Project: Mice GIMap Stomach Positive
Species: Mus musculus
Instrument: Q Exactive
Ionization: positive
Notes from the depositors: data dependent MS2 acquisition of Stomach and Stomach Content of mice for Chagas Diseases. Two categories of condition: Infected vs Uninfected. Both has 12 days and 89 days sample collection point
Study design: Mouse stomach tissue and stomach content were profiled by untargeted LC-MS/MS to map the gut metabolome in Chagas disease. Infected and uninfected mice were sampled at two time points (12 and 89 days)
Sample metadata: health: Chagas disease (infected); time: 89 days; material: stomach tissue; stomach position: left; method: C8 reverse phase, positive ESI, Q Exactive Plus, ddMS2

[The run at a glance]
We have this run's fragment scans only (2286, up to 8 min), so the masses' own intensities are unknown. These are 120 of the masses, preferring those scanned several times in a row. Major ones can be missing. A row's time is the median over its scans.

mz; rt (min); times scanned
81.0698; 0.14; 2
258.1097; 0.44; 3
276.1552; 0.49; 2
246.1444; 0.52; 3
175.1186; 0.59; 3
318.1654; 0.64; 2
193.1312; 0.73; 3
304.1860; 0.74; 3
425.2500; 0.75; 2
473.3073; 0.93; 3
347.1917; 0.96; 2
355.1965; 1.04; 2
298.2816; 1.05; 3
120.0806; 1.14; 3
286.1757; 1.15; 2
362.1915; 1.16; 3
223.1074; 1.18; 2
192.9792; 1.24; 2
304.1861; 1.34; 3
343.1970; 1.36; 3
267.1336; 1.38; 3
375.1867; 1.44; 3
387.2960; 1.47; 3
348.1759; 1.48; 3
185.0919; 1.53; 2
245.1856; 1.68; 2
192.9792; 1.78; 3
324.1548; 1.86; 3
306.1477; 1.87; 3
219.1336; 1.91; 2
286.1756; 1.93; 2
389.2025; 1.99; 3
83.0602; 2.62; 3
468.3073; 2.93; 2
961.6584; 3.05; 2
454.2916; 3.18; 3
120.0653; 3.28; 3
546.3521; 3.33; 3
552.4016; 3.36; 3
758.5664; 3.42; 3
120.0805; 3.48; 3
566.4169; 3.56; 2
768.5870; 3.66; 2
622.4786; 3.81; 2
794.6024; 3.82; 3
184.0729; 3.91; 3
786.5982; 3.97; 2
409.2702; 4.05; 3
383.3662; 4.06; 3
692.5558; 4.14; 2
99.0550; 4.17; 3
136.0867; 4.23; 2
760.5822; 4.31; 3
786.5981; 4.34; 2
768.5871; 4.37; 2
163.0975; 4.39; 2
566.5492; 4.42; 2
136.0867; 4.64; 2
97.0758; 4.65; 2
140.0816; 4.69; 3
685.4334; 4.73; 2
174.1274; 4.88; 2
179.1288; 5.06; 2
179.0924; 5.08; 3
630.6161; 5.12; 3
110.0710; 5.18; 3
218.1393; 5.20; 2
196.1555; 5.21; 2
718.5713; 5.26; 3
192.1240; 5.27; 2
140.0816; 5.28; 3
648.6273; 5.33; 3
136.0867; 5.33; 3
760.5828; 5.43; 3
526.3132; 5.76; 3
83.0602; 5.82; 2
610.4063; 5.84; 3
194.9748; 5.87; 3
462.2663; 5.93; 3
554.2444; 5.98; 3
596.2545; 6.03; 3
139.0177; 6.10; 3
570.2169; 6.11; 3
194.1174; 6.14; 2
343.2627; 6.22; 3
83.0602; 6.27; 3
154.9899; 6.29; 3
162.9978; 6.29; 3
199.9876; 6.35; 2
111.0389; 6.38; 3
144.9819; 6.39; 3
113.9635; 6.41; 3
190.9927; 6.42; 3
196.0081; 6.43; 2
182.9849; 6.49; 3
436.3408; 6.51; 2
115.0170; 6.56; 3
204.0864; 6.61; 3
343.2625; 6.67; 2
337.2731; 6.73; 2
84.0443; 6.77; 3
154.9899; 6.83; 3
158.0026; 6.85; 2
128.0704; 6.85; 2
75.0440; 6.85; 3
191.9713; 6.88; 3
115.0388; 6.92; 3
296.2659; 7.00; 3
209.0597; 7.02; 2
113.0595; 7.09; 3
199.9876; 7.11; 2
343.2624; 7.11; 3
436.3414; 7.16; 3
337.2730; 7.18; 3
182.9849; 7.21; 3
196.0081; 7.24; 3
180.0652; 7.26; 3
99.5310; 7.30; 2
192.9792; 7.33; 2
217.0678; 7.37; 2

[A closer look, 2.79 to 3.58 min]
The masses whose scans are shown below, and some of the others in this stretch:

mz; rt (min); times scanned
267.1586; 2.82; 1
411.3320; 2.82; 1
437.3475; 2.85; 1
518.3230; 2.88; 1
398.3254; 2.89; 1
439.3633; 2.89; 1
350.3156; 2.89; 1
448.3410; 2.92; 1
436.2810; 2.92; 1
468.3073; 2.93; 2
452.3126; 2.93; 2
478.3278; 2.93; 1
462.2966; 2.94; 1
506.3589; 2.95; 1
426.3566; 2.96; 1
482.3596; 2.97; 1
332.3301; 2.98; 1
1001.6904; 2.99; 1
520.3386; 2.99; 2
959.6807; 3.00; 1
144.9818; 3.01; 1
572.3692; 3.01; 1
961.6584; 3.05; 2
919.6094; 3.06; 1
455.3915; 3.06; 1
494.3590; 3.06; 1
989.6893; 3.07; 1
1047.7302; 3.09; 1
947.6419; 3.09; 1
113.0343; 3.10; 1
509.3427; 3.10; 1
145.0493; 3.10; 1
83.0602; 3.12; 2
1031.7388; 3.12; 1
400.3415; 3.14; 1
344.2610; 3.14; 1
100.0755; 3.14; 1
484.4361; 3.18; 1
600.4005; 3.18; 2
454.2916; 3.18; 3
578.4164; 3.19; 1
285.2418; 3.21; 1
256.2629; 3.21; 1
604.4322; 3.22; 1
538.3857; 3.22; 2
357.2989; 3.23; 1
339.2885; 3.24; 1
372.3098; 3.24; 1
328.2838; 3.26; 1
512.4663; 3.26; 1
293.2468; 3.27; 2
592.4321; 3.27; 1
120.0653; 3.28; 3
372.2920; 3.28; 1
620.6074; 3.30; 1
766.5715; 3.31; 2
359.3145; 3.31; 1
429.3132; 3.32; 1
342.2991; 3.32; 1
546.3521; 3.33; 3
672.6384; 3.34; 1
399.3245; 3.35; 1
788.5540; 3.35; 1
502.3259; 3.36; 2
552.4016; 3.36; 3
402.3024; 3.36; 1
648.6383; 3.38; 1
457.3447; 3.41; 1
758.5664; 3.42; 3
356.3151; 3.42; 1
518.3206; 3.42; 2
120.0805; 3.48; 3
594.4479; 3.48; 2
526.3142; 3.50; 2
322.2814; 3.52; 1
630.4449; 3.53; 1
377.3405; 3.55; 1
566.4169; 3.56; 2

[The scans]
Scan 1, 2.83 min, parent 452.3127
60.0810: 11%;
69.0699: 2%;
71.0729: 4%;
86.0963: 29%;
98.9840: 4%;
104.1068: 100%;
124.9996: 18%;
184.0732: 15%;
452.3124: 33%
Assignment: Ion C22H47NO6P+, likely [M+H]+ of C22H46NO6P; structure open. Confidence 0.96.
Peaks: 60.0810 = C3H10N+; 86.0963 = C5H12N+; 104.1068 = C5H14NO+; 124.9996 = C2H6O4P+; 184.0732 = C5H15NO4P+; 452.3124 = precursor

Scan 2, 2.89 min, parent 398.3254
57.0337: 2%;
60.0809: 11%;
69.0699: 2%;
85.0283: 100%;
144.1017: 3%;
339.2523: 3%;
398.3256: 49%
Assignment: Fragments are those of a acylcarnitine. Mass fits CAR 16:1, C23H43NO4, as [M+H]+. The chain is known only by its carbons and double bonds.
Peaks: 60.0809 = C3H10N+; 85.0283 = C4H5O2+; 398.3256 = precursor

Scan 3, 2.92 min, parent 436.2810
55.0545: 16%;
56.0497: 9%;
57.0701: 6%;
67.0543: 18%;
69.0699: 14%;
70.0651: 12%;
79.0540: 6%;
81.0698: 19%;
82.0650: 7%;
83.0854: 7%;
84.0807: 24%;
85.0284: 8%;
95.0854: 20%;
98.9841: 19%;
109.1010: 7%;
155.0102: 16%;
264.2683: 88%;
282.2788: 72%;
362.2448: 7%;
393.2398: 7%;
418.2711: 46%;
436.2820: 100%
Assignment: Appears at about the same time as scan 2, and together they fit one molecule, C23H43NO4, as [M+H]+ there and [M+K]+ here. That would make the ion C23H43KNO4+.
Peaks: 55.0545 = C4H7+; 56.0497 = C3H6N+; 57.0701 = C4H9+; 67.0543 = C5H7+; 69.0699 = C5H9+; 70.0651 = C4H8N+; 79.0540 = C6H7+; 81.0698 = C6H9+; 82.0650 = C5H8N+; 83.0854 = C6H11+; 84.0807 = C5H10N+; 85.0284 = C4H5O2+; 95.0854 = C7H11+; 98.9841 = C2H4KO2+; 109.1010 = C8H13+; 155.0102 = C5H8KO3+; 264.2683 = C18H34N+; 282.2788 = C18H36NO+; 362.2448 = C20H37KNO2+ (loss of C3H6O2); 393.2398 = C21H38KO4+ (loss of C2H5N); 418.2711 = C23H41KNO3+ (loss of H2O); 436.2820 = precursor

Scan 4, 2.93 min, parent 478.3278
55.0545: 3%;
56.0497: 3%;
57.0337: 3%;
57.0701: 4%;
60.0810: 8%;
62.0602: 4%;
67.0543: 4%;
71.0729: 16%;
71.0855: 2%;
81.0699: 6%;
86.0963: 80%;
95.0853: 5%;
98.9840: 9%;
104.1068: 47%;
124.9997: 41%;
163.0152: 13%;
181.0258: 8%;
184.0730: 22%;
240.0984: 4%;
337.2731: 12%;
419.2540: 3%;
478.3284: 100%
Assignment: Tentatively the lipid LPC O-16:2 (C24H48NO6P, [M+H]+). Confidence 0.51.
Peaks: 55.0545 = C4H7+; 57.0701 = C4H9+; 60.0810 = C3H10N+; 62.0602 = C2H8NO+; 67.0543 = C5H7+; 81.0699 = C6H9+; 86.0963 = C5H12N+; 95.0853 = C7H11+; 98.9840 = H4O4P+; 104.1068 = C5H14NO+; 124.9997 = C2H6O4P+; 163.0152 = C5H8O4P+; 181.0258 = C5H10O5P+; 184.0730 = C5H15NO4P+; 240.0984 = C8H19NO5P+; 337.2731 = C21H37O3+; 478.3284 = precursor

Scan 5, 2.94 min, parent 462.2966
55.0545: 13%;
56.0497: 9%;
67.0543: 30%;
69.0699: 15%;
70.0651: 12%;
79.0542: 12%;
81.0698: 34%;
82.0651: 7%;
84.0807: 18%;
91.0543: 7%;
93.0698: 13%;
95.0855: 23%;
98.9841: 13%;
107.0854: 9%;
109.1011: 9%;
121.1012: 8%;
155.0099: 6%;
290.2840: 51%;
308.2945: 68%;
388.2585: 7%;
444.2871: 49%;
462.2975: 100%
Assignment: Likely the lipid LPE O-18:3 (C23H44NO6P, [M+H]+). Confidence 0.84.
Peaks: 55.0545 = C4H7+; 56.0497 = C3H6N+; 67.0543 = C5H7+; 69.0699 = C5H9+; 70.0651 = C4H8N+; 79.0542 = C6H7+; 81.0698 = C6H9+; 82.0651 = C5H8N+; 84.0807 = C5H10N+; 91.0543 = C7H7+; 93.0698 = C7H9+; 95.0855 = C7H11+; 98.9841 = H4O4P+; 107.0854 = C8H11+; 109.1011 = C8H13+; 121.1012 = C9H13+; 155.0099 = C3H8O5P+; 290.2840 = C20H36N+; 308.2945 = C20H38NO+; 444.2871 = C23H43NO5P+ (loss of H2O); 462.2975 = precursor

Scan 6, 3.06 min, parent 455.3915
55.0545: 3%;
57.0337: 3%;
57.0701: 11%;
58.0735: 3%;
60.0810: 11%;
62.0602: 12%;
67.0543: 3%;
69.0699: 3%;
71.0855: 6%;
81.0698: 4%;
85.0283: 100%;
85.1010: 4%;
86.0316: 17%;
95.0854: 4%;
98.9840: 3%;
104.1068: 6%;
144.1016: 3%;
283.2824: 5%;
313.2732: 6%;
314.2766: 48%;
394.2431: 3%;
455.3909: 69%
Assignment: By mass alone: 104.1068 C5H14NO+, 85.0283 C4H5O2+, 71.0855 C5H11+, 62.0602 C2H8NO+, 60.0810 C3H10N+, 57.0701 C4H9+. No formula scored well. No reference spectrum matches.

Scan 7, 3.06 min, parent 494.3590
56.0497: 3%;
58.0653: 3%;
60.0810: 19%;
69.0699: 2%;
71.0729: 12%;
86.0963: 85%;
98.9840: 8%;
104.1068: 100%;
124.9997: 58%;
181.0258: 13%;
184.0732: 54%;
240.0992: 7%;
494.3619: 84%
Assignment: Lipid LPC O-17:1 (C25H52NO6P, [M+H]+); chains and positions are not fixed. Confidence 0.98.
Peaks: 60.0810 = C3H10N+; 86.0963 = C5H12N+; 98.9840 = H4O4P+; 104.1068 = C5H14NO+; 124.9997 = C2H6O4P+; 181.0258 = C5H10O5P+; 184.0732 = C5H15NO4P+; 240.0992 = C8H19NO5P+; 494.3619 = precursor

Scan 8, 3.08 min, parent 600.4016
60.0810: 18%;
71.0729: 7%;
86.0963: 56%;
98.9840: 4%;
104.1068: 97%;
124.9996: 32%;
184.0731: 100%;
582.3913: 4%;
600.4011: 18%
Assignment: Level 3: LPC 24:4 | C32H58NO7P | [M+H]+. Double-bond position and branching are not determined.
Peaks: 60.0810 = C3H10N+; 86.0963 = C5H12N+; 98.9840 = H4O4P+; 104.1068 = C5H14NO+; 124.9996 = C2H6O4P+; 184.0731 = C5H15NO4P+; 600.4011 = precursor

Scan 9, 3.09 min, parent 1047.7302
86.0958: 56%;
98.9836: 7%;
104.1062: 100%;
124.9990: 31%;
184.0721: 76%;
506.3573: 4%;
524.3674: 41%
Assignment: Composition C52H109N2O14P2+; not identified further. Confidence 0.99.
Peaks: 86.0958 = C5H12N+; 98.9836 = H4O4P+; 104.1062 = C5H14NO+; 124.9990 = C2H6O4P+; 184.0721 = C5H15NO4P+

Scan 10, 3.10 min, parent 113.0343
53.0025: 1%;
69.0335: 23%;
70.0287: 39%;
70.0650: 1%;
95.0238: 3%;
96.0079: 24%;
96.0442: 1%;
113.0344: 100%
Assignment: [M+H]+ of C4H4N2O2; a weak lead is Uracil, O=c1cc[nH]c(=O)[nH]1 or something close to it. Confidence 0.58. Class: Diazines.
Structure candidates for C4H4N2O2 [M+H]+, most likely first: 40% Uracil, O=c1cc[nH]c(=O)[nH]1; 60% none of these
Peaks: 70.0287 = C3H4NO+ (loss of HNCO); 95.0238 = C4H3N2O+ (loss of H2O); 96.0079 = C4H2NO2+ (loss of NH3); 113.0344 = precursor

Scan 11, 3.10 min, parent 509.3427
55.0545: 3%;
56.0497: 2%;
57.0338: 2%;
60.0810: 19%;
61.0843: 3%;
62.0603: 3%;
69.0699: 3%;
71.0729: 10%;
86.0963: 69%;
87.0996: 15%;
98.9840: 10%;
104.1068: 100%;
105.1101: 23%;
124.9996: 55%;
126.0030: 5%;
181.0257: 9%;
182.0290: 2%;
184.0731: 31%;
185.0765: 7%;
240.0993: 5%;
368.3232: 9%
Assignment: By mass alone: 104.1068 C5H14NO+, 86.0963 C5H12N+, 60.0810 C3H10N+. No formula scored well. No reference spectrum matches.

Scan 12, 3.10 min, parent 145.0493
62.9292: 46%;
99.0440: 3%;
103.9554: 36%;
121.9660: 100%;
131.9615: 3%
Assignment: Ion formula probably C6H9O4+. Some main peaks are unassigned, so the spectrum may be mixed.

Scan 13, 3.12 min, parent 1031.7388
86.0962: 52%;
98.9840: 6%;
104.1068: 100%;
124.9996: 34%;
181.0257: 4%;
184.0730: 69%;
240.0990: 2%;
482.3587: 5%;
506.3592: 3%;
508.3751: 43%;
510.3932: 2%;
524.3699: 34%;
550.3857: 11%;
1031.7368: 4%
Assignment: By mass alone: 104.1068 C5H14NO+, 86.0962 C5H12N+. No formula scored well. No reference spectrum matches.

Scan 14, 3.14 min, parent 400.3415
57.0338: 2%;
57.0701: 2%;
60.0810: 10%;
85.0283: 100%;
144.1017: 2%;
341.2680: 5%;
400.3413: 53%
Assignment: Composition C23H46NO4+; not identified further. Confidence 1.00.
Peaks: 60.0810 = C3H10N+; 85.0283 = C4H5O2+; 341.2680 = C20H37O4+ (loss of C3H9N); 400.3413 = precursor

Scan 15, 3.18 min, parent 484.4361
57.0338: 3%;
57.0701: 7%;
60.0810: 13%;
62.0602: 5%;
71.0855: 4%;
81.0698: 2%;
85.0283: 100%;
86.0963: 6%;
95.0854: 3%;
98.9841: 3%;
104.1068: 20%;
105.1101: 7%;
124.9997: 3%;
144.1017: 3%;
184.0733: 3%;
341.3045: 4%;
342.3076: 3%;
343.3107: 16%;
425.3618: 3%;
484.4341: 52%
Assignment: Fragments are those of a acylcarnitine. Mass fits CAR 22:0, C29H57NO4, as [M+H]+.
Peaks: 57.0701 = C4H9+; 60.0810 = C3H10N+; 62.0602 = C2H8NO+; 71.0855 = C5H11+; 85.0283 = C4H5O2+; 86.0963 = C5H12N+; 104.1068 = C5H14NO+; 484.4341 = precursor

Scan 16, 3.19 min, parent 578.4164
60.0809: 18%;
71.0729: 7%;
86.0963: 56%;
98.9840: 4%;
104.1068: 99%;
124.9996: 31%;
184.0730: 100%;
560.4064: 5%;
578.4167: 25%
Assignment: LPC 22:1, C30H60NO7P, [M+H]+; lysophosphatidylcholine by its class-specific fragments.
Peaks: 60.0809 = C3H10N+; 86.0963 = C5H12N+; 98.9840 = H4O4P+; 104.1068 = C5H14NO+; 124.9996 = C2H6O4P+; 184.0730 = C5H15NO4P+; 560.4064 = C30H59NO6P+ (loss of H2O); 578.4167 = precursor

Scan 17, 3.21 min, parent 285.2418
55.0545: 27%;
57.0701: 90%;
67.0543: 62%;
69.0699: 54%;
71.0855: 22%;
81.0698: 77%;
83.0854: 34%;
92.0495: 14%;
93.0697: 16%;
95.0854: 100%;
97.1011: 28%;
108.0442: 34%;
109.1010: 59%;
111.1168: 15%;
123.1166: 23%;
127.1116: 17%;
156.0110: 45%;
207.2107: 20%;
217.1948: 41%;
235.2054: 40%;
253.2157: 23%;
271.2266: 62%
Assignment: Ion C17H33O3+, likely [M+H]+ of C17H32O3; structure open. Confidence 0.95.
Structure candidates for C17H32O3 [M+H]+, most likely first: 31% methyl 9-oxo-hexadecanoate, CCCCCCCC(=O)CCCCCCCC(=O)OC; 8% methyl 12-oxohexadecanoate, CCCCC(=O)CCCCCCCCCCC(=O)OC; 61% none of these
Peaks: 55.0545 = C4H7+; 57.0701 = C4H9+; 67.0543 = C5H7+; 69.0699 = C5H9+; 71.0855 = C5H11+; 81.0698 = C6H9+; 83.0854 = C6H11+; 93.0697 = C7H9+; 95.0854 = C7H11+; 97.1011 = C7H13+; 109.1010 = C8H13+; 111.1168 = C8H15+; 123.1166 = C9H15+; 127.1116 = C8H15O+; 207.2107 = C15H27+ (loss of C2H6O3); 217.1948 = C16H25+; 235.2054 = C16H27O+; 253.2157 = C16H29O2+ (loss of CH4O); 271.2266 = C16H31O3+ (loss of CH2)

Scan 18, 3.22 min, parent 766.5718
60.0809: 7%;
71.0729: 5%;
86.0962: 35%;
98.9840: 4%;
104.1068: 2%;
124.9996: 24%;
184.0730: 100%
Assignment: ether phosphatidylcholine; PC O-36:5; C44H80NO7P; [M+H]+. Only the total of carbons and double bonds is known.
Peaks: 60.0809 = C3H10N+; 86.0962 = C5H12N+; 98.9840 = H4O4P+; 124.9996 = C2H6O4P+; 184.0730 = C5H15NO4P+

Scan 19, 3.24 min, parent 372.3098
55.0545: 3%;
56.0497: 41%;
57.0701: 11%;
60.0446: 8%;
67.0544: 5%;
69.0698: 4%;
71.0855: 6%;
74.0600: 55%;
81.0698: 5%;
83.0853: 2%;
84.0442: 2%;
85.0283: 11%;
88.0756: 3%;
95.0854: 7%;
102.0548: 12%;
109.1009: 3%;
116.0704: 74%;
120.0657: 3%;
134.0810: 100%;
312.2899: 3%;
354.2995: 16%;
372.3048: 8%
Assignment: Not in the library, but it fragments like a known compound (CCCCCCCCCCCCCCCC(=O)NC(CCO)C(=O)O) offset by +14.0157 = +CH2. Formula C21H41NO4, [M+H]+. Reads as one more CH2 (methylated form or homolog). The scaffold is a hypothesis.
Peaks: 55.0545 = C4H7+; 56.0497 = C3H6N+; 57.0701 = C4H9+; 67.0544 = C5H7+; 69.0698 = C5H9+; 71.0855 = C5H11+; 74.0600 = C3H8NO+; 81.0698 = C6H9+; 83.0853 = C6H11+; 84.0442 = C4H6NO+; 88.0756 = C4H10NO+; 95.0854 = C7H11+; 102.0548 = C4H8NO2+; 109.1009 = C8H13+; 116.0704 = C5H10NO2+; 120.0657 = C4H10NO3+; 134.0810 = C5H12NO3+; 354.2995 = C21H40NO3+ (loss of H2O)

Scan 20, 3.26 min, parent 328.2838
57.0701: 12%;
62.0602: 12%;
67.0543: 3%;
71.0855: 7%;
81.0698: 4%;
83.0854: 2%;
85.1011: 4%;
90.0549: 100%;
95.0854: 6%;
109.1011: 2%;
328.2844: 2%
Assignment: [M+H]+, C19H37NO3, CCCCCCCCCCCCCCCC(=O)NC(C)C(=O)O, Ala-C16:0 [level 2] Chain, branch and double-bond positions are not determined.
Peaks: 57.0701 = C4H9+; 62.0602 = C2H8NO+; 67.0543 = C5H7+; 71.0855 = C5H11+; 81.0698 = C6H9+; 83.0854 = C6H11+; 85.1011 = C6H13+; 90.0549 = C3H8NO2+; 95.0854 = C7H11+; 109.1011 = C8H13+; 328.2844 = precursor

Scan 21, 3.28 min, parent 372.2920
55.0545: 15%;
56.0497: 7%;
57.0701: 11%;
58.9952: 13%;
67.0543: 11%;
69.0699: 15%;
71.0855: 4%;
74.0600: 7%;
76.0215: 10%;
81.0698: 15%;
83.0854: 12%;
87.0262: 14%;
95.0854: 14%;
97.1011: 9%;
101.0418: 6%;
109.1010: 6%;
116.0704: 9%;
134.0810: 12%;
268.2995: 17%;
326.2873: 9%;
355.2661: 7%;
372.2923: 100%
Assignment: Ion C21H42NO2S+, likely [M+H]+ of C21H41NO2S; structure open. Confidence 0.89.
Structure candidates for C21H41NO2S [M+H]+, most likely first: 20% CCCCCCCCCCCCCCCCCC1NC(C(=O)O)CS1 (in silico); 80% none of these
Peaks: 55.0545 = C4H7+; 56.0497 = C3H6N+; 57.0701 = C4H9+; 58.9952 = C2H3S+; 67.0543 = C5H7+; 69.0699 = C5H9+; 71.0855 = C5H11+; 74.0600 = C3H8NO+; 76.0215 = C2H6NS+; 81.0698 = C6H9+; 83.0854 = C6H11+; 87.0262 = C4H7S+; 95.0854 = C7H11+; 97.1011 = C7H13+; 101.0418 = C5H9S+; 109.1010 = C8H13+; 116.0704 = C5H10NO2+; 268.2995 = C18H38N+; 326.2873 = C20H40NS+ (loss of CH2O2); 355.2661 = C21H39O2S+ (loss of NH3); 372.2923 = precursor

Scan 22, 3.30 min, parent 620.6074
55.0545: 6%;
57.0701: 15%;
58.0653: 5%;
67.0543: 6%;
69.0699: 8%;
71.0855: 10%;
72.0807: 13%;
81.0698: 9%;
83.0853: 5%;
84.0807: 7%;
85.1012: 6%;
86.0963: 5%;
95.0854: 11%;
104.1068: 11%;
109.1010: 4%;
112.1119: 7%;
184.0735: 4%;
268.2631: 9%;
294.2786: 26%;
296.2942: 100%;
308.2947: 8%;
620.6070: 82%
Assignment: By mass alone: 112.1119 C7H14N+, 104.1068 C5H14NO+, 95.0854 C7H11+, 86.0963 C5H12N+, 85.1012 C6H13+, 84.0807 C5H10N+, 81.0698 C6H9+, 72.0807 C4H10N+, 71.0855 C5H11+, 69.0699 C5H9+, 67.0543 C5H7+, 58.0653 C3H8N+, 57.0701 C4H9+, 55.0545 C4H7+. Candidate ion formulas, none certain: C39H78N3O2+ 0.38. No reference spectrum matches.

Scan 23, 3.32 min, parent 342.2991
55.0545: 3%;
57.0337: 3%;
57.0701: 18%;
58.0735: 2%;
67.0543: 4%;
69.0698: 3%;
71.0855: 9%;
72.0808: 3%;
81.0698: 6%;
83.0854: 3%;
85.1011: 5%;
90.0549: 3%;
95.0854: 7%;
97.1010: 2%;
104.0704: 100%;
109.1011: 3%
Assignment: Ion C20H40NO3+, likely [M+H]+ of C20H39NO3; structure open. Confidence 0.95.
Peaks: 57.0701 = C4H9+; 67.0543 = C5H7+; 71.0855 = C5H11+; 81.0698 = C6H9+; 85.1011 = C6H13+; 95.0854 = C7H11+; 104.0704 = C4H10NO2+

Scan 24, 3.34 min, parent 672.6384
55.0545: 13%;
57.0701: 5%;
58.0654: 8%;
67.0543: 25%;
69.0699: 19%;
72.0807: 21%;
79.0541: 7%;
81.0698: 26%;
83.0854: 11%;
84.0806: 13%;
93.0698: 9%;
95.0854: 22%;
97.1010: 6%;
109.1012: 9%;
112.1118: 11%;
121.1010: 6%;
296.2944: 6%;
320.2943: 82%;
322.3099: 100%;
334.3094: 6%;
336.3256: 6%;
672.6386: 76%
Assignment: Ion formula probably C43H82N3O2+. Confidence 0.67.
Structure candidates for C43H81N3O2 [M+H]+, most likely first: 19% CCCCCC=CCC=CCCCCCCCC(=O)NCCCCNCCCNC(=O)CCCCCCCC=CCCCCCCCC (in silico); 81% none of these
Peaks: 55.0545 = C4H7+; 57.0701 = C4H9+; 58.0654 = C3H8N+; 67.0543 = C5H7+; 69.0699 = C5H9+; 72.0807 = C4H10N+; 79.0541 = C6H7+; 81.0698 = C6H9+; 83.0854 = C6H11+; 84.0806 = C5H10N+; 93.0698 = C7H9+; 95.0854 = C7H11+; 97.1010 = C7H13+; 109.1012 = C8H13+; 112.1118 = C7H14N+; 121.1010 = C9H13+; 296.2944 = C19H38NO+; 320.2943 = C21H38NO+; 322.3099 = C21H40NO+; 334.3094 = C22H40NO+; 336.3256 = C22H42NO+; 672.6386 = precursor

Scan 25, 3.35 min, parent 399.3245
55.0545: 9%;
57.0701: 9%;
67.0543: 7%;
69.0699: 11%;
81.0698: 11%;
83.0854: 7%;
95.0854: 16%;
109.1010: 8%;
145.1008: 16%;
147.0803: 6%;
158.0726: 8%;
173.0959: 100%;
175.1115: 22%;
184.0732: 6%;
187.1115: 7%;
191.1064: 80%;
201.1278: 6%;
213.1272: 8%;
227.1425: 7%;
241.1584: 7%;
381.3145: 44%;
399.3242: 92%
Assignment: Ion C27H43O2+, likely [M+H]+ of C27H42O2; structure open. Confidence 0.84.
Structure candidates for C27H42O2 [M+H]+, most likely first: 44% CC(C)CCCC(C)C1CCC2C3=C(CCC21C)C1(C)CCC(O)CC1=CC3=O; 7% CC1=C(C=CC2=CCCC3(C)C2CCC3C(C)CCCC(C)C)CC(O)CC1=O; 49% none of these
Peaks: 55.0545 = C4H7+; 57.0701 = C4H9+; 67.0543 = C5H7+; 69.0699 = C5H9+; 81.0698 = C6H9+; 83.0854 = C6H11+; 95.0854 = C7H11+; 109.1010 = C8H13+; 145.1008 = C11H13+; 147.0803 = C10H11O+; 173.0959 = C12H13O+; 175.1115 = C12H15O+; 187.1115 = C13H15O+; 191.1064 = C12H15O2+; 201.1278 = C14H17O+; 213.1272 = C15H17O+; 227.1425 = C16H19O+; 241.1584 = C17H21O+; 381.3145 = C27H41O+ (loss of H2O); 399.3242 = precursor

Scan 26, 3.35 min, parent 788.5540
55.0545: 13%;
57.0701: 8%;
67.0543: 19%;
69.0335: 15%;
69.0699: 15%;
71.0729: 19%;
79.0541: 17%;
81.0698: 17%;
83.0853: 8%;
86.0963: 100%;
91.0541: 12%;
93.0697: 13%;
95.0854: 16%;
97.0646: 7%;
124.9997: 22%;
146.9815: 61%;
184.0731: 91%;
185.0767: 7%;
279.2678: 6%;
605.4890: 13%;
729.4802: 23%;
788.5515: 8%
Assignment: Elutes with scan 18, and together they fit one molecule, C44H80NO7P, as [M+H]+ there and [M+Na]+ here. That would make the ion C44H80NNaO7P+.
Peaks: 55.0545 = C4H7+; 57.0701 = C4H9+; 67.0543 = C5H7+; 69.0335 = C4H5O+; 69.0699 = C5H9+; 79.0541 = C6H7+; 81.0698 = C6H9+; 83.0853 = C6H11+; 86.0963 = C5H12N+; 91.0541 = C7H7+; 93.0697 = C7H9+; 95.0854 = C7H11+; 97.0646 = C6H9O+; 146.9815 = C2H5NaO4P+; 279.2678 = C19H35O+; 729.4802 = C41H71NaO7P+ (loss of C3H9N); 788.5515 = precursor

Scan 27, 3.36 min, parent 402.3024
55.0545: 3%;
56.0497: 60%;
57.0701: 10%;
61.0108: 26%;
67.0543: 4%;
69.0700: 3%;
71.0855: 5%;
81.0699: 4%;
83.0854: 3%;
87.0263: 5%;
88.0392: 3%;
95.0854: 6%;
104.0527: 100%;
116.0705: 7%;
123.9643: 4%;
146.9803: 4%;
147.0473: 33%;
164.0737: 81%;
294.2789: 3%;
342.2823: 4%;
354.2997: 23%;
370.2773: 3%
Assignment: Ion C22H44NO3S+, likely [M+H]+ of C22H43NO3S; structure open. Confidence 1.00.
Structure candidates for C22H43NO3S [M+H]+, most likely first: 23% CCCCCCCCCCCCCCCC(=O)NC(CCSC)C(=O)OC (in silico); 77% none of these
Peaks: 56.0497 = C3H6N+; 57.0701 = C4H9+; 61.0108 = C2H5S+; 71.0855 = C5H11+; 81.0699 = C6H9+; 87.0263 = C4H7S+; 95.0854 = C7H11+; 104.0527 = C4H10NS+; 116.0705 = C5H10NO2+; 147.0473 = C6H11O2S+; 164.0737 = C6H14NO2S+; 354.2997 = C21H40NO3+ (loss of CH4S)

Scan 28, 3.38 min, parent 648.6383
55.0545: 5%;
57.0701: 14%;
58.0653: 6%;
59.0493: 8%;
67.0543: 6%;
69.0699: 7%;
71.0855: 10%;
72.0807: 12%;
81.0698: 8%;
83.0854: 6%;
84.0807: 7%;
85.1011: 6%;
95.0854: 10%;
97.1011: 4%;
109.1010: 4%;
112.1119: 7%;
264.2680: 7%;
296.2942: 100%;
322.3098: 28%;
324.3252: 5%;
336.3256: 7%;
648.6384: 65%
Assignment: Ion formula probably C41H82N3O2+. Confidence 0.69.
Structure candidates for C41H81N3O2 [M+H]+, most likely first: 18% CCCCCCCCC=CCCCCCCCC(=O)NCCCCNCCCNC(=O)CCCCCCCCCCCCCCC (in silico); 82% none of these
Peaks: 55.0545 = C4H7+; 57.0701 = C4H9+; 58.0653 = C3H8N+; 59.0493 = C3H7O+; 67.0543 = C5H7+; 69.0699 = C5H9+; 71.0855 = C5H11+; 72.0807 = C4H10N+; 81.0698 = C6H9+; 83.0854 = C6H11+; 84.0807 = C5H10N+; 85.1011 = C6H13+; 95.0854 = C7H11+; 97.1011 = C7H13+; 109.1010 = C8H13+; 112.1119 = C7H14N+; 264.2680 = C18H34N+; 296.2942 = C19H38NO+; 322.3098 = C21H40NO+; 324.3252 = C21H42NO+; 336.3256 = C22H42NO+; 648.6384 = precursor

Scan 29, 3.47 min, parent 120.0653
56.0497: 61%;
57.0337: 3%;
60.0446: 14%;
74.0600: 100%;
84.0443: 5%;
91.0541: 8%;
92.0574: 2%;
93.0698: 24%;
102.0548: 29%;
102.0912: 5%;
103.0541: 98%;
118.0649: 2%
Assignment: Ion C4H10NO3+, likely [M+H]+ of C4H9NO3; structure open. Confidence 0.97.
Structure candidates for C4H9NO3 [M+H]+, most likely first: 47% threonine, CC(O)C(N)C(=O)O; 7% O=C(O)CNCCO; 46% none of these
Peaks: 56.0497 = C3H6N+ (loss of CH2O2 + H2O); 60.0446 = C2H6NO+ (loss of C2H4O2); 74.0600 = C3H8NO+ (loss of CH2O2); 84.0443 = C4H6NO+ (loss of 2 H2O); 102.0548 = C4H8NO2+ (loss of H2O)

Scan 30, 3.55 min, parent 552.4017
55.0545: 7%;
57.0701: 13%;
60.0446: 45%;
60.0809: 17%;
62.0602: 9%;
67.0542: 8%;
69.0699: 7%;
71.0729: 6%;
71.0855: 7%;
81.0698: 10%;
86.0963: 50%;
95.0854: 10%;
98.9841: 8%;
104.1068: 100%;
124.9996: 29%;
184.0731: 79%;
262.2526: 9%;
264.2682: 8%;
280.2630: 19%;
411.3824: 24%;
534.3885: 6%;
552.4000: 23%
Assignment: Composition C28H59NO7P+; not identified further. Confidence 1.00.
Peaks: 55.0545 = C4H7+; 57.0701 = C4H9+; 60.0446 = C2H6NO+; 60.0809 = C3H10N+; 62.0602 = C2H8NO+; 67.0542 = C5H7+; 69.0699 = C5H9+; 71.0855 = C5H11+; 81.0698 = C6H9+; 86.0963 = C5H12N+; 95.0854 = C7H11+; 98.9841 = H4O4P+; 104.1068 = C5H14NO+; 124.9996 = C2H6O4P+; 184.0731 = C5H15NO4P+; 262.2526 = C18H32N+; 264.2682 = C18H34N+; 280.2630 = C18H34NO+; 411.3824 = C26H51O3+; 552.4000 = precursor

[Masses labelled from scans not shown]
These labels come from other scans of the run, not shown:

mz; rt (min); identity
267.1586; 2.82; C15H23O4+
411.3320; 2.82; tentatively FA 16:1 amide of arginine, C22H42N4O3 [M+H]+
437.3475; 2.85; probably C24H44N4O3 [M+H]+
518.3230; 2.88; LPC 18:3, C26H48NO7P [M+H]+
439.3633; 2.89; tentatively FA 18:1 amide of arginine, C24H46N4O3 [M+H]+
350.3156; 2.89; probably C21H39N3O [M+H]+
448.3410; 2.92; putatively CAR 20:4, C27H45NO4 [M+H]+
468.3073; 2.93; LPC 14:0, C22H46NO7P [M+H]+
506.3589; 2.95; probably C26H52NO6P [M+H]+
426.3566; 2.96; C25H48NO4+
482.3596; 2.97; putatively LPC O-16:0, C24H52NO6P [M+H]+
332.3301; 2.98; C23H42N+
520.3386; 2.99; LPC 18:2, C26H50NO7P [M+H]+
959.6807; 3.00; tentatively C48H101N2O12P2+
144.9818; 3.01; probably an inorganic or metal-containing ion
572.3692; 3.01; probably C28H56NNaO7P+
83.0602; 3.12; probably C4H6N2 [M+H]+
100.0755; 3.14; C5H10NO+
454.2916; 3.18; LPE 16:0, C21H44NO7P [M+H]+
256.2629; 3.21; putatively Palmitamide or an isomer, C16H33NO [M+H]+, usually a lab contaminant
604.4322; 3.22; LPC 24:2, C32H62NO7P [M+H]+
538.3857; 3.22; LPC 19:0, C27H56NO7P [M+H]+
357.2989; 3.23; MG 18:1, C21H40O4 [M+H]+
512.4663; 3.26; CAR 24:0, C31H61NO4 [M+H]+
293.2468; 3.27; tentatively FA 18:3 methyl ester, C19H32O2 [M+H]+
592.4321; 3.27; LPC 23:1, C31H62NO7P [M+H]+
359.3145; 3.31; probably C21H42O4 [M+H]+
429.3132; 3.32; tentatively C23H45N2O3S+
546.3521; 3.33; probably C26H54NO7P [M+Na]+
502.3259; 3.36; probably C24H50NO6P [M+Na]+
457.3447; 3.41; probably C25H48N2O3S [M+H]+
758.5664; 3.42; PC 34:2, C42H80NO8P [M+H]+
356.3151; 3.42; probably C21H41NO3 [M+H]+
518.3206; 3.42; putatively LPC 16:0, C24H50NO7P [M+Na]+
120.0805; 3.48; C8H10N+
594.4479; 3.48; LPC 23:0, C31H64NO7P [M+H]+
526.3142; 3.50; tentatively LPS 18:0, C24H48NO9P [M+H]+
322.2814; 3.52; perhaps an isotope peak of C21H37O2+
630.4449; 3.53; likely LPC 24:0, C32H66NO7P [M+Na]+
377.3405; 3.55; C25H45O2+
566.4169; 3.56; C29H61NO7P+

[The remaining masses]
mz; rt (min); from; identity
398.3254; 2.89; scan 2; CAR 16:1, C23H43NO4 [M+H]+
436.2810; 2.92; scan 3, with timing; probably [M+K]+ of the molecule that gives 398.3254 (CAR 16:1)
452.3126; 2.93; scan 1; probably C22H46NO6P [M+H]+
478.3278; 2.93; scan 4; tentatively LPC O-16:2, C24H48NO6P [M+H]+
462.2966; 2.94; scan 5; likely LPE O-18:3, C23H44NO6P [M+H]+
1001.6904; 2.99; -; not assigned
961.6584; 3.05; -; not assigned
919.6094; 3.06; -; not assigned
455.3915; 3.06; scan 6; not assigned
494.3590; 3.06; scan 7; LPC O-17:1, C25H52NO6P [M+H]+
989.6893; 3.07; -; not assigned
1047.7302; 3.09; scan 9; C52H109N2O14P2+
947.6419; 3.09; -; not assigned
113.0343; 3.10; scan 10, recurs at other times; tentatively Uracil or an isomer, C4H4N2O2 [M+H]+ (perhaps background, or a peak's tail)
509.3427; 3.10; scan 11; not assigned
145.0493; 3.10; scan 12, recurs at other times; tentatively C6H9O4+ (the spectrum may be mixed) (perhaps background, or a peak's tail)
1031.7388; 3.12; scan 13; not assigned
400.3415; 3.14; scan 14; C23H46NO4+
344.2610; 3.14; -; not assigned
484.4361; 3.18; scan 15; CAR 22:0, C29H57NO4 [M+H]+
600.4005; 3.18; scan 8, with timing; LPC 24:4, C32H58NO7P [M+H]+, though it may just be [M+Na]+ of the molecule that gives 578.4164 (LPC 22:1)
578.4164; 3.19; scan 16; LPC 22:1, C30H60NO7P [M+H]+
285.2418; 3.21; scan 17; probably C17H32O3 [M+H]+
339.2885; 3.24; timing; probably [M+H-H2O]+ of the molecule that gives 357.2989 (MG 18:1)
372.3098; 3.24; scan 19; probably C21H41NO4 [M+H]+
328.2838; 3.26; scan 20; putatively Ala-C16:0 or an isomer, C19H37NO3 [M+H]+
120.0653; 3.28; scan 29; probably C4H9NO3 [M+H]+
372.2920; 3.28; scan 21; probably C21H41NO2S [M+H]+
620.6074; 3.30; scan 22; not assigned
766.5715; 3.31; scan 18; PC O-36:5, C44H80NO7P [M+H]+
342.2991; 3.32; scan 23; probably C20H39NO3 [M+H]+
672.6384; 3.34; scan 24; tentatively C43H82N3O2+
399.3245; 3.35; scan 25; probably C27H42O2 [M+H]+
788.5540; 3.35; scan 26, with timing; probably [M+Na]+ of the molecule that gives 766.5715 (PC O-36:5)
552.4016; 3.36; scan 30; C28H59NO7P+
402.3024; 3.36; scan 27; probably C22H43NO3S [M+H]+
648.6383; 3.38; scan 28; tentatively C41H82N3O2+

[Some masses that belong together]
- At 2.89 min, 2 masses probably come from one molecule, CAR 16:1 (C23H43NO4): 398.3254 [M+H]+ and 436.2810 [M+K]+.
- At 3.23 min, 2 masses probably come from one molecule, MG 18:1 (C21H40O4): 357.2989 [M+H]+ and 339.2885 [M+H-H2O]+.
- At 3.31 min, 2 masses probably come from one molecule, PC O-36:5 (C44H80NO7P): 766.5715 [M+H]+ and 788.5540 [M+Na]+.